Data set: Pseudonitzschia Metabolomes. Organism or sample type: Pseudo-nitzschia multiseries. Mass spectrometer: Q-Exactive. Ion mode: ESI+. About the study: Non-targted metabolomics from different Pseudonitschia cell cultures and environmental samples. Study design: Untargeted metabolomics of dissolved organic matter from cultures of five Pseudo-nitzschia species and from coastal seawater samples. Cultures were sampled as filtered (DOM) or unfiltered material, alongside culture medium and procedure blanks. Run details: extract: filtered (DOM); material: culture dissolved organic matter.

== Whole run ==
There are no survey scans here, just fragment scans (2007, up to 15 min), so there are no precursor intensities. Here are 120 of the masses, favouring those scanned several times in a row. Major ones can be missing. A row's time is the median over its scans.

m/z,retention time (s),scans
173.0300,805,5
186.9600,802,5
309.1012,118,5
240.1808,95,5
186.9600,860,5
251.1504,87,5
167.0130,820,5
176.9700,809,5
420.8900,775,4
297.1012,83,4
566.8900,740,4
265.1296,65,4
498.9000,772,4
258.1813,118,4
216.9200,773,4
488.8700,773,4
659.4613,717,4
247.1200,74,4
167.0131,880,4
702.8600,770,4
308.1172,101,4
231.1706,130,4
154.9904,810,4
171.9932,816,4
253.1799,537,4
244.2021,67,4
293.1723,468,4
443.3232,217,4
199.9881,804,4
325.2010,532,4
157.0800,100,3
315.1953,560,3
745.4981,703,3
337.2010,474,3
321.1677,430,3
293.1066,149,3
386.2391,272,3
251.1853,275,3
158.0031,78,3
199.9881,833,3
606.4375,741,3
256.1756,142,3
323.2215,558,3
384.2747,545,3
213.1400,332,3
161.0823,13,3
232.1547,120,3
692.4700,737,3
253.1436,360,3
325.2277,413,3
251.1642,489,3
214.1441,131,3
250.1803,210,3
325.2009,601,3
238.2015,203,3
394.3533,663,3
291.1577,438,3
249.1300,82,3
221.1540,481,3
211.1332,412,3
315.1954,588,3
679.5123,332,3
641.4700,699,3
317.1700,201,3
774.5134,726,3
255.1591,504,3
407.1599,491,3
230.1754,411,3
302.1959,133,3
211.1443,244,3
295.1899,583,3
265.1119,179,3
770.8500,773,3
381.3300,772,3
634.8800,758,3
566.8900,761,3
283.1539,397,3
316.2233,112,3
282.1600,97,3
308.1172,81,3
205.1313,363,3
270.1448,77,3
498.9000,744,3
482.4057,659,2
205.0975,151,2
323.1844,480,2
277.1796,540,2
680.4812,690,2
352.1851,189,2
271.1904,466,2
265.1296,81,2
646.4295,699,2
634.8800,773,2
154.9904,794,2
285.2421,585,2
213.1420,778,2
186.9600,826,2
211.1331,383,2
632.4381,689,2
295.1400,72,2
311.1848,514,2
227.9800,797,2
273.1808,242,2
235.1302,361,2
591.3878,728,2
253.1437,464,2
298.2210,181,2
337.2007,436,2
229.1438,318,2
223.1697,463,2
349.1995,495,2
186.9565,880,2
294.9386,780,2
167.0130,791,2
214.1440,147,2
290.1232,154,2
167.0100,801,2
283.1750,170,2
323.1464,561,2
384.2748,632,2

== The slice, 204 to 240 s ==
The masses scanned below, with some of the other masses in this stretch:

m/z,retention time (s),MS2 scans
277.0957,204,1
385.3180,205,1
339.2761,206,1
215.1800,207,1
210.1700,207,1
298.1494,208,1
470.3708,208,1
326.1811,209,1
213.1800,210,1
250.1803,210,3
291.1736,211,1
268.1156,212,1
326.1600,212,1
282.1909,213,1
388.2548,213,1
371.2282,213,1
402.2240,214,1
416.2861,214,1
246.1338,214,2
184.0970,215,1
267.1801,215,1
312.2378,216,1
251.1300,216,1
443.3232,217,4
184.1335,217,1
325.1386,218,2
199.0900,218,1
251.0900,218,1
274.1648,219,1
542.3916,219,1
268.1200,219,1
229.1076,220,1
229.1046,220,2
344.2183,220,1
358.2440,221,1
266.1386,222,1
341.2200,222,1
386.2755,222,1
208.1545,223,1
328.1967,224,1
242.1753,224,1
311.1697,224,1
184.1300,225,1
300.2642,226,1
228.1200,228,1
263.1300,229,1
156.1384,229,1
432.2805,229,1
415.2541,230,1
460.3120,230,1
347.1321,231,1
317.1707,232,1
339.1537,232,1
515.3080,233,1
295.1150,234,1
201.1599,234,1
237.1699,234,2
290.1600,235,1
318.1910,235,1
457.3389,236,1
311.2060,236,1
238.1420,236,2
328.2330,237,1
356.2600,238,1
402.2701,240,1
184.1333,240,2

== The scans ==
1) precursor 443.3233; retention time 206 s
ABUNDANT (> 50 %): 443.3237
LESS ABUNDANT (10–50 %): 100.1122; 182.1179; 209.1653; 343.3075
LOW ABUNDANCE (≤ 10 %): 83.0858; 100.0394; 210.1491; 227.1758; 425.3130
Ion C22H43N4O5+, likely [M+H]+ of C22H42N4O5; structure open. Class: Fatty Acyls.
Fragment ions:
83.0858 = C6H11+
100.0394 = C4H6NO2+
100.1122 = C6H14N+
182.1179 = C10H16NO2+
209.1653 = C12H21N2O+
210.1491 = C12H20NO2+
227.1758 = C12H23N2O2+
343.3075 = C18H39N4O2+
425.3130 = C22H41N4O4+
443.3237 = precursor
Structure candidates for C22H42N4O5 [M+H]+, most likely first:
NCCCCCCNC(=O)CCCCC(=O)NCCCCCCNC(=O)CCC(=O)O (in silico) (15%)
none of these (85%)

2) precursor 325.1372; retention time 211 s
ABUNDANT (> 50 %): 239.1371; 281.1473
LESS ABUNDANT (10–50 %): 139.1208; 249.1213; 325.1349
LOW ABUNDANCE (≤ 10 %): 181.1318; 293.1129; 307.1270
Best ion formula, uncertain: C13H22N2NaO6+.
Fragment ions:
139.1208 = C6H16N2Na+
181.1318 = C8H18N2NaO+
239.1371 = C10H20N2NaO3+
249.1213 = C11H18N2NaO3+
281.1473 = C12H22N2NaO4+
307.1270 = C13H20N2NaO5+
325.1349 = precursor

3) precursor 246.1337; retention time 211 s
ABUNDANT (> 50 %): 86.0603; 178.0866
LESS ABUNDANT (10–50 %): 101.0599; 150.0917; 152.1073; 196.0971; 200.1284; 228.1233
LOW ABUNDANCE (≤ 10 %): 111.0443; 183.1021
Ion C11H20NO5+, likely [M+H]+ of C11H19NO5; structure open. Class: Carboxylic acids and derivatives.
Fragment ions:
86.0603 = C4H8NO+
101.0599 = C5H9O2+
111.0443 = C6H7O2+
150.0917 = C9H12NO+
152.1073 = C9H14NO+
178.0866 = C10H12NO2+
183.1021 = C10H15O3+
196.0971 = C10H14NO3+
200.1284 = C10H18NO3+
228.1233 = C11H18NO4+
Structure candidates for C11H19NO5 [M+H]+, most likely first:
6-[(4-methoxy-4-oxobutyl)amino]-6-oxohexanoic acid, COC(=O)CCCNC(=O)CCCCC(=O)O (17%)
none of these (83%)

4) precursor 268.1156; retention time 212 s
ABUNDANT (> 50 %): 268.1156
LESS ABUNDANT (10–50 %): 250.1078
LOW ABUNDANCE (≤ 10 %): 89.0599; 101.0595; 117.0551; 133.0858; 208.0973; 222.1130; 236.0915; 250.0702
Elutes with scan 3, and together they fit one molecule, C11H19NO5, as [M+H]+ there and [M+Na]+ here. So this ion is probably C11H19NNaO5+.
Fragment ions:
89.0599 = C4H9O2+
101.0595 = C5H9O2+
117.0551 = C5H9O3+
133.0858 = C6H13O3+
208.0973 = C11H14NO3+
268.1156 = precursor

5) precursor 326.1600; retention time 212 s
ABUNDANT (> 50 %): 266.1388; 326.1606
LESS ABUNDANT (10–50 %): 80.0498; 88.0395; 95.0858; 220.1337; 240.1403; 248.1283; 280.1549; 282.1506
Ion C16H24NO6+, likely [M+H]+ of C16H23NO6; structure open. Class: Carboxylic acids and derivatives.
Fragment ions:
80.0498 = C5H6N+
88.0395 = C3H6NO2+
95.0858 = C7H11+
220.1337 = C13H18NO2+
248.1283 = C14H18NO3+
266.1388 = C14H20NO4+
280.1549 = C15H22NO4+
326.1606 = precursor

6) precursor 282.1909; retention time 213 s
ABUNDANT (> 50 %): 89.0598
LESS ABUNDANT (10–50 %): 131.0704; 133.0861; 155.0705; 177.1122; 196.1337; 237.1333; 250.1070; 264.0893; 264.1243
The ion is C12H28NO6+.
Fragment ions:
89.0598 = C4H9O2+
131.0704 = C6H11O3+
133.0861 = C6H13O3+
155.0705 = C8H11O3+
177.1122 = C8H17O4+
196.1337 = C11H18NO2+
237.1333 = C10H21O6+

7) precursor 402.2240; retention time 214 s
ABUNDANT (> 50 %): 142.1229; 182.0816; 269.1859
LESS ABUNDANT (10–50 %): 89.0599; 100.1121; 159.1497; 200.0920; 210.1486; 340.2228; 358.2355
Best ion formula, uncertain: C18H32N3O7+.
Fragment ions:
89.0599 = C4H9O2+
100.1121 = C6H14N+
142.1229 = C8H16NO+
159.1497 = C8H19N2O+
182.0816 = C9H12NO3+
200.0920 = C9H14NO4+
210.1486 = C12H20NO2+
269.1859 = C14H25N2O3+
340.2228 = C17H30N3O4+
358.2355 = C17H32N3O5+

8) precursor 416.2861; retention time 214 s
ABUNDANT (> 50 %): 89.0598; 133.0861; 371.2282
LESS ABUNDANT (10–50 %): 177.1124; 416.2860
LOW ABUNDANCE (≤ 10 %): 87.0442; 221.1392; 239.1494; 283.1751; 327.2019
Ion C18H42NO9+, likely [M+NH4]+ of C18H38O9; structure open. Class: Organooxygen compounds.
Fragment ions:
87.0442 = C4H7O2+
89.0598 = C4H9O2+
133.0861 = C6H13O3+
177.1124 = C8H17O4+
221.1392 = C10H21O5+
283.1751 = C12H27O7+
327.2019 = C14H31O8+
371.2282 = C16H35O9+
416.2860 = precursor
Structure candidates for C18H38O9 [M+NH4]+, most likely first:
3,6,9,12,15,18,21,24-octaoxahexacosan-1-ol, CCOCCOCCOCCOCCOCCOCCOCCOCCO (41%)
none of these (59%)

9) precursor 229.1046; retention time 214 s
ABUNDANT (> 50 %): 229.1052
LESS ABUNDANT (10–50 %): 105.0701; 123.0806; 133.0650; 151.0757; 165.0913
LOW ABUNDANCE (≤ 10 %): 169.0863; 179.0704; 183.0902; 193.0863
Ion C9H18NaO5+, likely [M+Na]+ of C9H18O5; structure open.
Fragment ions:
105.0701 = C8H9+
123.0806 = C8H11O+
133.0650 = C9H9O+
151.0757 = C9H11O2+
169.0863 = C9H13O3+
229.1052 = precursor

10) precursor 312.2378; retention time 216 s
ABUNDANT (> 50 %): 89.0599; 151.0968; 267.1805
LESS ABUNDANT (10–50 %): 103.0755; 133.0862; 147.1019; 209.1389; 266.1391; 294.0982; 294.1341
Ion C14H34NO6+, likely [M+NH4]+ of C14H30O6; structure open.
Fragment ions:
89.0599 = C4H9O2+
103.0755 = C5H11O2+
133.0862 = C6H13O3+
147.1019 = C7H15O3+
151.0968 = C6H15O4+
209.1389 = C9H21O5+
267.1805 = C12H27O6+

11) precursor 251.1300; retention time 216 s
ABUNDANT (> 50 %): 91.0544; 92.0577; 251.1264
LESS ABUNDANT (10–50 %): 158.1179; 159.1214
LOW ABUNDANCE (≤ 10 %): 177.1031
Small ions: 91.0544 C7H7+. Commonly read as 91.0544 (benzyl or tropylium), though other structures fit. Formula: undetermined. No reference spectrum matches.

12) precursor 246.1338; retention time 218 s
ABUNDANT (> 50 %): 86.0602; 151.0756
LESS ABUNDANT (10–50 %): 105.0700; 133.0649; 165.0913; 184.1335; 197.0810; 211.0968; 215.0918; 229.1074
The ion is C11H20NO5+.
Fragment ions:
86.0602 = C4H8NO+
105.0700 = C8H9+
133.0649 = C9H9O+
151.0756 = C9H11O2+
165.0913 = C10H13O2+
184.1335 = C10H18NO2+
197.0810 = C10H13O4+
211.0968 = C11H15O4+
215.0918 = C10H15O5+
229.1074 = C11H17O5+

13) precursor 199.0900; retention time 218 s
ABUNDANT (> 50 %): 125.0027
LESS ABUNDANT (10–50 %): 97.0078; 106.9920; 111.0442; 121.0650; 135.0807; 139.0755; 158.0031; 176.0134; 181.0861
Small ions: 135.0807 C9H11O+, 121.0650 C8H9O+. Formula: undetermined. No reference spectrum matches.

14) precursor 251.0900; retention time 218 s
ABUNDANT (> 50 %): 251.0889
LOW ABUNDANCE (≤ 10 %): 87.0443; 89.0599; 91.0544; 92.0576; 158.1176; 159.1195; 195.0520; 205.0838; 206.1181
Best ion formula, uncertain: C11H16NaO5+.
Fragment ions:
87.0443 = C4H7O2+
89.0599 = C4H9O2+
91.0544 = C7H7+
205.0838 = C10H14NaO3+
251.0889 = precursor

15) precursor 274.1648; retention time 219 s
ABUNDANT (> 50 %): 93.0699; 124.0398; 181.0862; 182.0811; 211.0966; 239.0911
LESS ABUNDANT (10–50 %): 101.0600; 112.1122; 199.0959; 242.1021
The ion is C13H24NO5+. A better scan would help confirm this.
Fragment ions:
93.0699 = C7H9+
101.0600 = C5H9O2+
181.0862 = C10H13O3+
199.0959 = C10H15O4+
211.0966 = C11H15O4+

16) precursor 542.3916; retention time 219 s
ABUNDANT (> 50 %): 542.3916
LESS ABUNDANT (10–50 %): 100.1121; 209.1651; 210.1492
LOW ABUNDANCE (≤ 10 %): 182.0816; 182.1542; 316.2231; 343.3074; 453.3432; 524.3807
Ion C27H52N5O6+, likely [M+H]+ of C27H51N5O6; structure open. Class: Carboxylic acids and derivatives.
Fragment ions:
100.1121 = C6H14N+
182.0816 = C9H12NO3+
182.1542 = C11H20NO+
209.1651 = C12H21N2O+
210.1492 = C12H20NO2+
316.2231 = C15H30N3O4+
343.3074 = C18H39N4O2+
453.3432 = C24H45N4O4+
524.3807 = C27H50N5O5+
542.3916 = precursor

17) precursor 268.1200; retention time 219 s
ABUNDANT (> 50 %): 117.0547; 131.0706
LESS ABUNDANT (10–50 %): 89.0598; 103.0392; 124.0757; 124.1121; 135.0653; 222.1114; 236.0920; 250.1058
Small ions: 135.0653 C5H11O4+, 131.0706 C6H11O3+, 124.1121 C8H14N+, 124.0757 C7H10NO+, 117.0547 C5H9O3+, 103.0392 C4H7O3+, 89.0598 C4H9O2+. Commonly read as 89.0598 (polyethylene glycol unit), though other structures fit. Formula: undetermined. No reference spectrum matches.

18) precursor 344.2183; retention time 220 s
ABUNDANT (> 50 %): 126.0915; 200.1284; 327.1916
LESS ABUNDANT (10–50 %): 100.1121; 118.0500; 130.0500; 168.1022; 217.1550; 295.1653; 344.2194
Ion C16H30N3O5+, likely [M+H]+ of C16H29N3O5; structure open.
Fragment ions:
100.1121 = C6H14N+
118.0500 = C4H8NO3+
126.0915 = C7H12NO+
130.0500 = C5H8NO3+
168.1022 = C9H14NO2+
200.1284 = C10H18NO3+
217.1550 = C10H21N2O3+
295.1653 = C15H23N2O4+
327.1916 = C16H27N2O5+
344.2194 = precursor

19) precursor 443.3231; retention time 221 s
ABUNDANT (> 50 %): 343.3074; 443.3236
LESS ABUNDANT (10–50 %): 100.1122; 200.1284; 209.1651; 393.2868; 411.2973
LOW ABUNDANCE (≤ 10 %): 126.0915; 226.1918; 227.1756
Ion C22H43N4O5+, likely [M+H]+ of C22H42N4O5; structure open. Class: Carboxylic acids and derivatives.
Fragment ions:
100.1122 = C6H14N+
126.0915 = C7H12NO+
200.1284 = C10H18NO3+
209.1651 = C12H21N2O+
226.1918 = C12H24N3O+
227.1756 = C12H23N2O2+
343.3074 = C18H39N4O2+
393.2868 = C21H37N4O3+
411.2973 = C21H39N4O4+
443.3236 = precursor
Structure candidates for C22H42N4O5 [M+H]+, most likely first:
COC(=O)CC(=O)NCCCCCCNC(=O)CCCCC(=O)NCCCCCCN (in silico) (16%)
none of these (84%)

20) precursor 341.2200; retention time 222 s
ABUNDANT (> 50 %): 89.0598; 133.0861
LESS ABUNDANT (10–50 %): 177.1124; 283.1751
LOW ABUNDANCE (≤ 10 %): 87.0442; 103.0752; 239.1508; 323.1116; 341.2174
Small ions: 133.0861 C6H13O3+, 89.0598 C4H9O2+. Commonly read as 133.0861 (polyethylene glycol unit), 89.0598 (polyethylene glycol unit), though other structures fit. Formula: undetermined. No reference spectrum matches.

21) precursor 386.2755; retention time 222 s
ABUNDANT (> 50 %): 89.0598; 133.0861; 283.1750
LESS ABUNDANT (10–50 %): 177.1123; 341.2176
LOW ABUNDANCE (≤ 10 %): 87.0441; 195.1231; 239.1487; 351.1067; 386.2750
Best ion formula, uncertain: C17H40NO8+.
Fragment ions:
87.0441 = C4H7O2+
89.0598 = C4H9O2+
133.0861 = C6H13O3+
177.1123 = C8H17O4+
195.1231 = C8H19O5+
239.1487 = C10H23O6+
283.1750 = C12H27O7+
341.2176 = C15H33O8+
386.2750 = precursor

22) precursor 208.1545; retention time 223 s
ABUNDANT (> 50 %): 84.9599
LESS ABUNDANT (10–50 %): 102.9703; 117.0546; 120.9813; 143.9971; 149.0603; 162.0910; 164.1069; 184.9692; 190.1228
Best ion formula, uncertain: C9H22NO4+. This spectrum alone may not be enough to confirm it. Some main peaks are unassigned, so the spectrum may be mixed.

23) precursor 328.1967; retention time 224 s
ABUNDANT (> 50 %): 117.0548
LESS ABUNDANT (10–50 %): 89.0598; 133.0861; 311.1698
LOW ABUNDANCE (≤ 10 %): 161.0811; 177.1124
Likely COC(=O)COCCOCCOCCOCCOCCO (C13H26O8, [M+NH4]+). Class: Carboxylic acids and derivatives.
Fragment ions:
89.0598 = C4H9O2+
117.0548 = C5H9O3+
133.0861 = C6H13O3+
161.0811 = C7H13O4+
177.1124 = C8H17O4+
311.1698 = C13H27O8+
Structure candidates for C13H26O8 [M+NH4]+, most likely first:
COC(=O)COCCOCCOCCOCCOCCO (73%)
none of these (27%)

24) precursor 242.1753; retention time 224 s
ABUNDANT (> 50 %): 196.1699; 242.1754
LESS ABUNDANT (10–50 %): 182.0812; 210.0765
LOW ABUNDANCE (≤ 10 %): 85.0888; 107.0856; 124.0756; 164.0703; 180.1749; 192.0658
Ion C13H24NO3+, likely [M+H]+ of C13H23NO3; structure open.
Fragment ions:
180.1749 = C12H22N+
196.1699 = C12H22NO+
242.1754 = precursor

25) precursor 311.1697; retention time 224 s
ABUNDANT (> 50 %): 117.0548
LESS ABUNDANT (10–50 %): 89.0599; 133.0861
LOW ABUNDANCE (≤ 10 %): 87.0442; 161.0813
Appears at about the same time as scan 23, and together they fit one molecule, C13H26O8, as [M+NH4]+ there and [M+H]+ here. Tentatively COC(=O)COCCOCCOCCOCCOCCO (C13H26O8, [M+H]+). Class: Carboxylic acids and derivatives.
Fragment ions:
89.0599 = C4H9O2+
117.0548 = C5H9O3+
133.0861 = C6H13O3+
161.0813 = C7H13O4+
Structure candidates for C13H26O8 [M+H]+, most likely first:
COC(=O)COCCOCCOCCOCCOCCO (64%)
none of these (36%)

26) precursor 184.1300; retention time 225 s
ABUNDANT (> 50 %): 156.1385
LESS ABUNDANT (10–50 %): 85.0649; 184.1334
Formula: undetermined. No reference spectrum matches.

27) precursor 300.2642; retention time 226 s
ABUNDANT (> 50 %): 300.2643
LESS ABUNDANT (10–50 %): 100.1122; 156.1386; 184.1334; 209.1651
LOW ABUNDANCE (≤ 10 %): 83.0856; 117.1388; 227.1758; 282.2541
Ion C16H34N3O2+, likely [M+H]+ of C16H33N3O2; structure open.
Fragment ions:
100.1122 = C6H14N+
117.1388 = C6H17N2+
156.1386 = C9H18NO+
184.1334 = C10H18NO2+
227.1758 = C12H23N2O2+
282.2541 = C16H32N3O+
300.2643 = precursor
Structure candidates for C16H33N3O2 [M+H]+, most likely first:
CCCCNC(=O)CCCCC(=O)NCCCCCCN (in silico) (17%)
none of these (83%)

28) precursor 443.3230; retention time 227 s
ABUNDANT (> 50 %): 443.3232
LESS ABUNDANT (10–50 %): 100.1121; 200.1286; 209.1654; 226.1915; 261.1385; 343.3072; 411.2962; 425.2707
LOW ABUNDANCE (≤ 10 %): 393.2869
Ion C22H43N4O5+, likely [M+H]+ of C22H42N4O5; structure open. Class: Carboxylic acids and derivatives.
Fragment ions:
100.1121 = C6H14N+
200.1286 = C10H18NO3+
209.1654 = C12H21N2O+
226.1915 = C12H24N3O+
343.3072 = C18H39N4O2+
393.2869 = C21H37N4O3+
411.2962 = C21H39N4O4+
443.3232 = precursor
Structure candidates for C22H42N4O5 [M+H]+, most likely first:
COC(=O)CC(=O)NCCCCCCNC(=O)CCCCC(=O)NCCCCCCN (in silico) (16%)
none of these (84%)

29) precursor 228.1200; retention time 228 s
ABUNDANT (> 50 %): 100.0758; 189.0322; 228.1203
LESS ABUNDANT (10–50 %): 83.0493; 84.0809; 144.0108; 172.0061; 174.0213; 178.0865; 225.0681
Small ions: 100.0758 C5H10NO+, 84.0809 C5H10N+. Commonly read as 84.0809 (lysine or pipecolate immonium), though other structures fit. Formula: undetermined. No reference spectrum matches.

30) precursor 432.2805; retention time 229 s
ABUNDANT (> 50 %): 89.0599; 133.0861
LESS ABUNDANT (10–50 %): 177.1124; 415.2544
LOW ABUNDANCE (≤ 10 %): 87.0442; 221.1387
Likely Nonaethylene glycol, OCCOCCOCCOCCOCCOCCOCCOCCOCCO (C18H38O10, [M+NH4]+). Class: Organooxygen compounds.
Fragment ions:
87.0442 = C4H7O2+
89.0599 = C4H9O2+
133.0861 = C6H13O3+
177.1124 = C8H17O4+
415.2544 = C18H39O10+
Structure candidates for C18H38O10 [M+NH4]+, most likely first:
Nonaethylene glycol, OCCOCCOCCOCCOCCOCCOCCOCCOCCO (88%)
none of these (12%)

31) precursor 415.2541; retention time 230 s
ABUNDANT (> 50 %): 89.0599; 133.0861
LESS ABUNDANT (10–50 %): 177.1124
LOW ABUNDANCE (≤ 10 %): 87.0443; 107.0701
Comes out with scan 30, and the two masses fit one molecule, C18H38O10, as [M+NH4]+ there and [M+H]+ here. That would make the ion C18H39O10+.
Fragment ions:
87.0443 = C4H7O2+
89.0599 = C4H9O2+
133.0861 = C6H13O3+
177.1124 = C8H17O4+

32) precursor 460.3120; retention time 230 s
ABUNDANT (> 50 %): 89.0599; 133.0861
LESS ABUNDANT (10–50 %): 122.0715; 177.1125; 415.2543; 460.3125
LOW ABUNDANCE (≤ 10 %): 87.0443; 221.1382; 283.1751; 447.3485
Tentatively PEG-10EO, CCOCCOCCOCCOCCOCCOCCOCCOCCOCCO (C20H42O10, [M+NH4]+). Class: Organooxygen compounds.
Fragment ions:
87.0443 = C4H7O2+
89.0599 = C4H9O2+
133.0861 = C6H13O3+
177.1125 = C8H17O4+
221.1382 = C10H21O5+
283.1751 = C12H27O7+
415.2543 = C18H39O10+
460.3125 = precursor
Structure candidates for C20H42O10 [M+NH4]+, most likely first:
PEG-10EO, CCOCCOCCOCCOCCOCCOCCOCCOCCOCCO (54%)
none of these (46%)

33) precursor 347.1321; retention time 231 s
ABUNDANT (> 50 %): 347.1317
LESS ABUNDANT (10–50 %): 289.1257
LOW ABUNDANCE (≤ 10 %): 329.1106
Best ion formula, uncertain: C13H24NaO9+.
Fragment ions:
289.1257 = C11H22NaO7+
347.1317 = precursor
Structure candidates for C13H24O9 [M+Na]+, most likely first:
COC(=O)COCCOCCOCCOCCOCC(=O)O (46%)
none of these (54%)

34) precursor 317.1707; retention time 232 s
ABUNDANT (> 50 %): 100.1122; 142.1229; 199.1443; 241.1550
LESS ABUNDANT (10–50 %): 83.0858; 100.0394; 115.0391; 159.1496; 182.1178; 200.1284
Ion C14H25N2O6+, likely [M+H]+ of C14H24N2O6; structure open. Class: Carboxylic acids and derivatives.
Fragment ions:
83.0858 = C6H11+
100.0394 = C4H6NO2+
100.1122 = C6H14N+
115.0391 = C5H7O3+
142.1229 = C8H16NO+
159.1496 = C8H19N2O+
182.1178 = C10H16NO2+
199.1443 = C10H19N2O2+
200.1284 = C10H18NO3+
241.1550 = C12H21N2O3+
Structure candidates for C14H24N2O6 [M+H]+, most likely first:
O=C(O)CCC(=O)NCCCCCCNC(=O)CCC(=O)O (7%)
COC(=O)CCC(=O)NCCCCCCNC(=O)CC(=O)O (in silico) (4%)
none of these (89%)

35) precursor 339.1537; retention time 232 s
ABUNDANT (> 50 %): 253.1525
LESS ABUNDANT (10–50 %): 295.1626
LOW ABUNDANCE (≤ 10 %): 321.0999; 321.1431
Appears at about the same time as scan 34, and together they fit one molecule, C14H24N2O6, as [M+H]+ there and [M+Na]+ here. That would make the ion C14H24N2NaO6+.
Fragment ions:
253.1525 = C11H22N2NaO3+
295.1626 = C13H24N2NaO4+

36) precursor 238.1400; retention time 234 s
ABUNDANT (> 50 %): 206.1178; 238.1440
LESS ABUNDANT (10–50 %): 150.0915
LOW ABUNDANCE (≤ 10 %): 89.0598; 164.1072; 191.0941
Small ions: 89.0598 C4H9O2+. Formula: undetermined. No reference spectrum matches.

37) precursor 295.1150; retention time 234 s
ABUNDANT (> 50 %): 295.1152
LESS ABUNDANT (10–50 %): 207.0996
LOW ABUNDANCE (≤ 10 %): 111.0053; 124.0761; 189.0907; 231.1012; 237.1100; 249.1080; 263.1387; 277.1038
Ion C13H20NaO6+, likely [M+Na]+ of C13H20O6; structure open.
Fragment ions:
111.0053 = C3H4NaO3+
189.0907 = C12H13O2+
207.0996 = C10H16NaO3+
237.1100 = C11H18NaO4+
295.1152 = precursor

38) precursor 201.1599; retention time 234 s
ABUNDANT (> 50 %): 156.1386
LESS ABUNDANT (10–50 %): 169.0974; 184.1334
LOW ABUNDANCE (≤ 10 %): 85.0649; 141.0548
Ion C10H21N2O2+, likely [M+H]+ of C10H20N2O2; structure open.
Fragment ions:
156.1386 = C9H18NO+
184.1334 = C10H18NO2+
Structure candidates for C10H20N2O2 [M+H]+, most likely first:
3-methyl-2-(pentanoylamino)butanamide, CCCCC(=O)NC(C(N)=O)C(C)C (7%)
2-(2,2-dimethylpropanoylamino)-3-methylbutanamide, CC(C)C(NC(=O)C(C)(C)C)C(N)=O (7%)
3-methyl-2-(3-methylbutanoylamino)butanamide, CC(C)CC(=O)NC(C(N)=O)C(C)C (4%)
none of these (82%)

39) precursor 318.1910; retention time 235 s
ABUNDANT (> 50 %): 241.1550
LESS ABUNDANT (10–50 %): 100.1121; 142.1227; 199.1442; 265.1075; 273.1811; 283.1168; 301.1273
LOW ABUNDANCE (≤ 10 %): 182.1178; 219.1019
The ion is C15H28NO6+. A better scan would help confirm this.

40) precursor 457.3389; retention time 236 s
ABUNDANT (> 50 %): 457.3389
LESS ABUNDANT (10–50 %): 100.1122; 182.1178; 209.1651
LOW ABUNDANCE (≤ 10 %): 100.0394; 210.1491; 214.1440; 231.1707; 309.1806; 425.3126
Ion C23H45N4O5+, likely [M+H]+ of C23H44N4O5; structure open. Class: Carboxylic acids and derivatives.
Fragment ions:
100.0394 = C4H6NO2+
100.1122 = C6H14N+
182.1178 = C10H16NO2+
209.1651 = C12H21N2O+
210.1491 = C12H20NO2+
214.1440 = C11H20NO3+
231.1707 = C11H23N2O3+
425.3126 = C22H41N4O4+
457.3389 = precursor
Structure candidates for C23H44N4O5 [M+H]+, most likely first:
COC(=O)CCC(=O)NCCCCCCNC(=O)CCCCC(=O)NCCCCCCN (in silico) (16%)
none of these (84%)

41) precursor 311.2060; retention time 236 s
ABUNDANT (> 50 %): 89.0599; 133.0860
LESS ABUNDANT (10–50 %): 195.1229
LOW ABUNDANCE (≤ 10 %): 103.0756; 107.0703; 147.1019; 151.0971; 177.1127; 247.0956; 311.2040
Ion C14H31O7+, likely [M+H]+ of C14H30O7; structure open.
Fragment ions:
89.0599 = C4H9O2+
103.0756 = C5H11O2+
107.0703 = C4H11O3+
133.0860 = C6H13O3+
147.1019 = C7H15O3+
151.0971 = C6H15O4+
177.1127 = C8H17O4+
195.1229 = C8H19O5+
311.2040 = precursor

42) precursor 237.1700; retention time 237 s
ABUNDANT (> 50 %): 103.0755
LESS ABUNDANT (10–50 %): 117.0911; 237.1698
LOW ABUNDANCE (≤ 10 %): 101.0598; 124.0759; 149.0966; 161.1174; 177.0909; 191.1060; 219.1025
Ion C11H25O5+, likely [M+H]+ of C11H24O5; structure open. Class: Organooxygen compounds.
Fragment ions:
101.0598 = C5H9O2+
103.0755 = C5H11O2+
117.0911 = C6H13O2+
149.0966 = C10H13O+
161.1174 = C8H17O3+
237.1698 = precursor

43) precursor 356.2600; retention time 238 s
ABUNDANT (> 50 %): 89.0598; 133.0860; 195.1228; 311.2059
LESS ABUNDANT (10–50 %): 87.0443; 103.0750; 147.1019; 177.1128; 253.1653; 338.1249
Small ions: 147.1019 C7H15O3+, 133.0860 C6H13O3+, 89.0598 C4H9O2+, 87.0443 C4H7O2+. Commonly read as 133.0860 (polyethylene glycol unit), 89.0598 (polyethylene glycol unit), though other structures fit. Formula: undetermined. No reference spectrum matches.

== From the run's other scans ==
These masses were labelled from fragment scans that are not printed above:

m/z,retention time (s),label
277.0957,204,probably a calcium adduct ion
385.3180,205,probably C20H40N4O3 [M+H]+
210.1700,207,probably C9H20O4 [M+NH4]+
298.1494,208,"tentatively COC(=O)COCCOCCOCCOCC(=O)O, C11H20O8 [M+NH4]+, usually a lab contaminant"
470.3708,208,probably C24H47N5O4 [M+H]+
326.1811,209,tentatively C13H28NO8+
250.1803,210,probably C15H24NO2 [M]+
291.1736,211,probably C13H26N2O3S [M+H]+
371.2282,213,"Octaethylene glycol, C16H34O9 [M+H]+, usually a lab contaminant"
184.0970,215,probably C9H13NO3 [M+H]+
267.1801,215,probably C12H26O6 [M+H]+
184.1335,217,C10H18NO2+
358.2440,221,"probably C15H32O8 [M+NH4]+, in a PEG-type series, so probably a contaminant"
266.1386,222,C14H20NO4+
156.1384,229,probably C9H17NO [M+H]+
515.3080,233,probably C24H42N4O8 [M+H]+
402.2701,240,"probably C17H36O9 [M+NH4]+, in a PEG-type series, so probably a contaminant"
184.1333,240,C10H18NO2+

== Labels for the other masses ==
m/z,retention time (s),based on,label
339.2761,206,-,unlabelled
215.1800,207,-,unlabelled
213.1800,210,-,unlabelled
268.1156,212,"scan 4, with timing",probably [M+Na]+ of the molecule that gives 246.1338 (C11H19NO5)
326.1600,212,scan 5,probably C16H23NO6 [M+H]+
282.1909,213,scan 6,C12H28NO6+
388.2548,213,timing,"probably [M+NH4]+ of the molecule that gives 371.2282 (Octaethylene glycol), usually a lab contaminant"
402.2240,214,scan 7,tentatively C18H32N3O7+
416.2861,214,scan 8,"probably C18H38O9 [M+NH4]+, in a PEG-type series, so probably a contaminant"
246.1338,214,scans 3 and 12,probably C11H19NO5 [M+H]+
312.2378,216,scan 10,probably C14H30O6 [M+NH4]+
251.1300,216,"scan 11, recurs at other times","unlabelled (perhaps background, or a peak's tail)"
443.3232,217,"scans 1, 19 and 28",probably C22H42N4O5 [M+H]+
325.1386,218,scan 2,tentatively C13H22N2NaO6+
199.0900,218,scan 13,unlabelled
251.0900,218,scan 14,tentatively C11H16NaO5+
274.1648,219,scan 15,probably C13H24NO5+
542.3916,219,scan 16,probably C27H51N5O6 [M+H]+
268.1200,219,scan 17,unlabelled
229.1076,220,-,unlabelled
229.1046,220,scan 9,probably C9H18O5 [M+Na]+
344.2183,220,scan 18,probably C16H29N3O5 [M+H]+
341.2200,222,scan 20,unlabelled
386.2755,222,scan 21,tentatively C17H40NO8+
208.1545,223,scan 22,tentatively C9H22NO4+ (the spectrum may be mixed)
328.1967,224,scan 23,"likely COC(=O)COCCOCCOCCOCCOCCO, C13H26O8 [M+NH4]+, usually a lab contaminant"
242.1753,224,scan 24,probably C13H23NO3 [M+H]+
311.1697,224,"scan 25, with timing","probably [M+H]+ of the molecule that gives 328.1967 (likely COC(=O)COCCOCCOCCOCCOCCO), usually a lab contaminant"
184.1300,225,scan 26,unlabelled
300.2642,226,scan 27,probably C16H33N3O2 [M+H]+
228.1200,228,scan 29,unlabelled
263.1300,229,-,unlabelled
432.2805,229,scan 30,"likely Nonaethylene glycol, C18H38O10 [M+NH4]+, usually a lab contaminant"
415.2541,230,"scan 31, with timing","probably [M+H]+ of the molecule that gives 432.2805 (likely Nonaethylene glycol), usually a lab contaminant"
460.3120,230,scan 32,"tentatively PEG-10EO, C20H42O10 [M+NH4]+, usually a lab contaminant"
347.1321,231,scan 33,tentatively C13H24NaO9+
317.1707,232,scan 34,probably C14H24N2O6 [M+H]+
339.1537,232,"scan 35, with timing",probably [M+Na]+ of the molecule that gives 317.1707 (C14H24N2O6)
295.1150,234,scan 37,probably C13H20O6 [M+Na]+
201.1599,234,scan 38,probably C10H20N2O2 [M+H]+
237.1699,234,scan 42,probably C11H24O5 [M+H]+
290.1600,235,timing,probably [M+NH4]+ of the molecule that gives 295.1150 (C13H20O6)
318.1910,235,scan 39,probably C15H28NO6+
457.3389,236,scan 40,probably C23H44N4O5 [M+H]+
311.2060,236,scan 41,probably C14H30O7 [M+H]+
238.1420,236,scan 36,unlabelled
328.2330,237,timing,probably [M+NH4]+ of the molecule that gives 311.2060 (C14H30O7)
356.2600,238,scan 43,unlabelled

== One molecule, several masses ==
- At 213 s, 2 masses probably come from one molecule, Octaethylene glycol (C16H34O9), usually a lab contaminant: 371.2282 [M+H]+ and 388.2548 [M+NH4]+.
- At 214 s, 2 masses probably come from one molecule, C11H19NO5: 246.1338 [M+H]+ and 268.1156 [M+Na]+.
- At 224 s, 2 masses probably come from one molecule, likely COC(=O)COCCOCCOCCOCCOCCO (C13H26O8), usually a lab contaminant: 328.1967 [M+NH4]+ and 311.1697 [M+H]+.
- At 229 s, 2 masses probably come from one molecule, likely Nonaethylene glycol (C18H38O10), usually a lab contaminant: 432.2805 [M+NH4]+ and 415.2541 [M+H]+.
- At 232 s, 2 masses probably come from one molecule, C14H24N2O6: 317.1707 [M+H]+ and 339.1537 [M+Na]+.
- At 234 s, 2 masses probably come from one molecule, C13H20O6: 295.1150 [M+Na]+ and 290.1600 [M+NH4]+.
- At 236 s, 2 masses probably come from one molecule, C14H30O7: 311.2060 [M+H]+ and 328.2330 [M+NH4]+.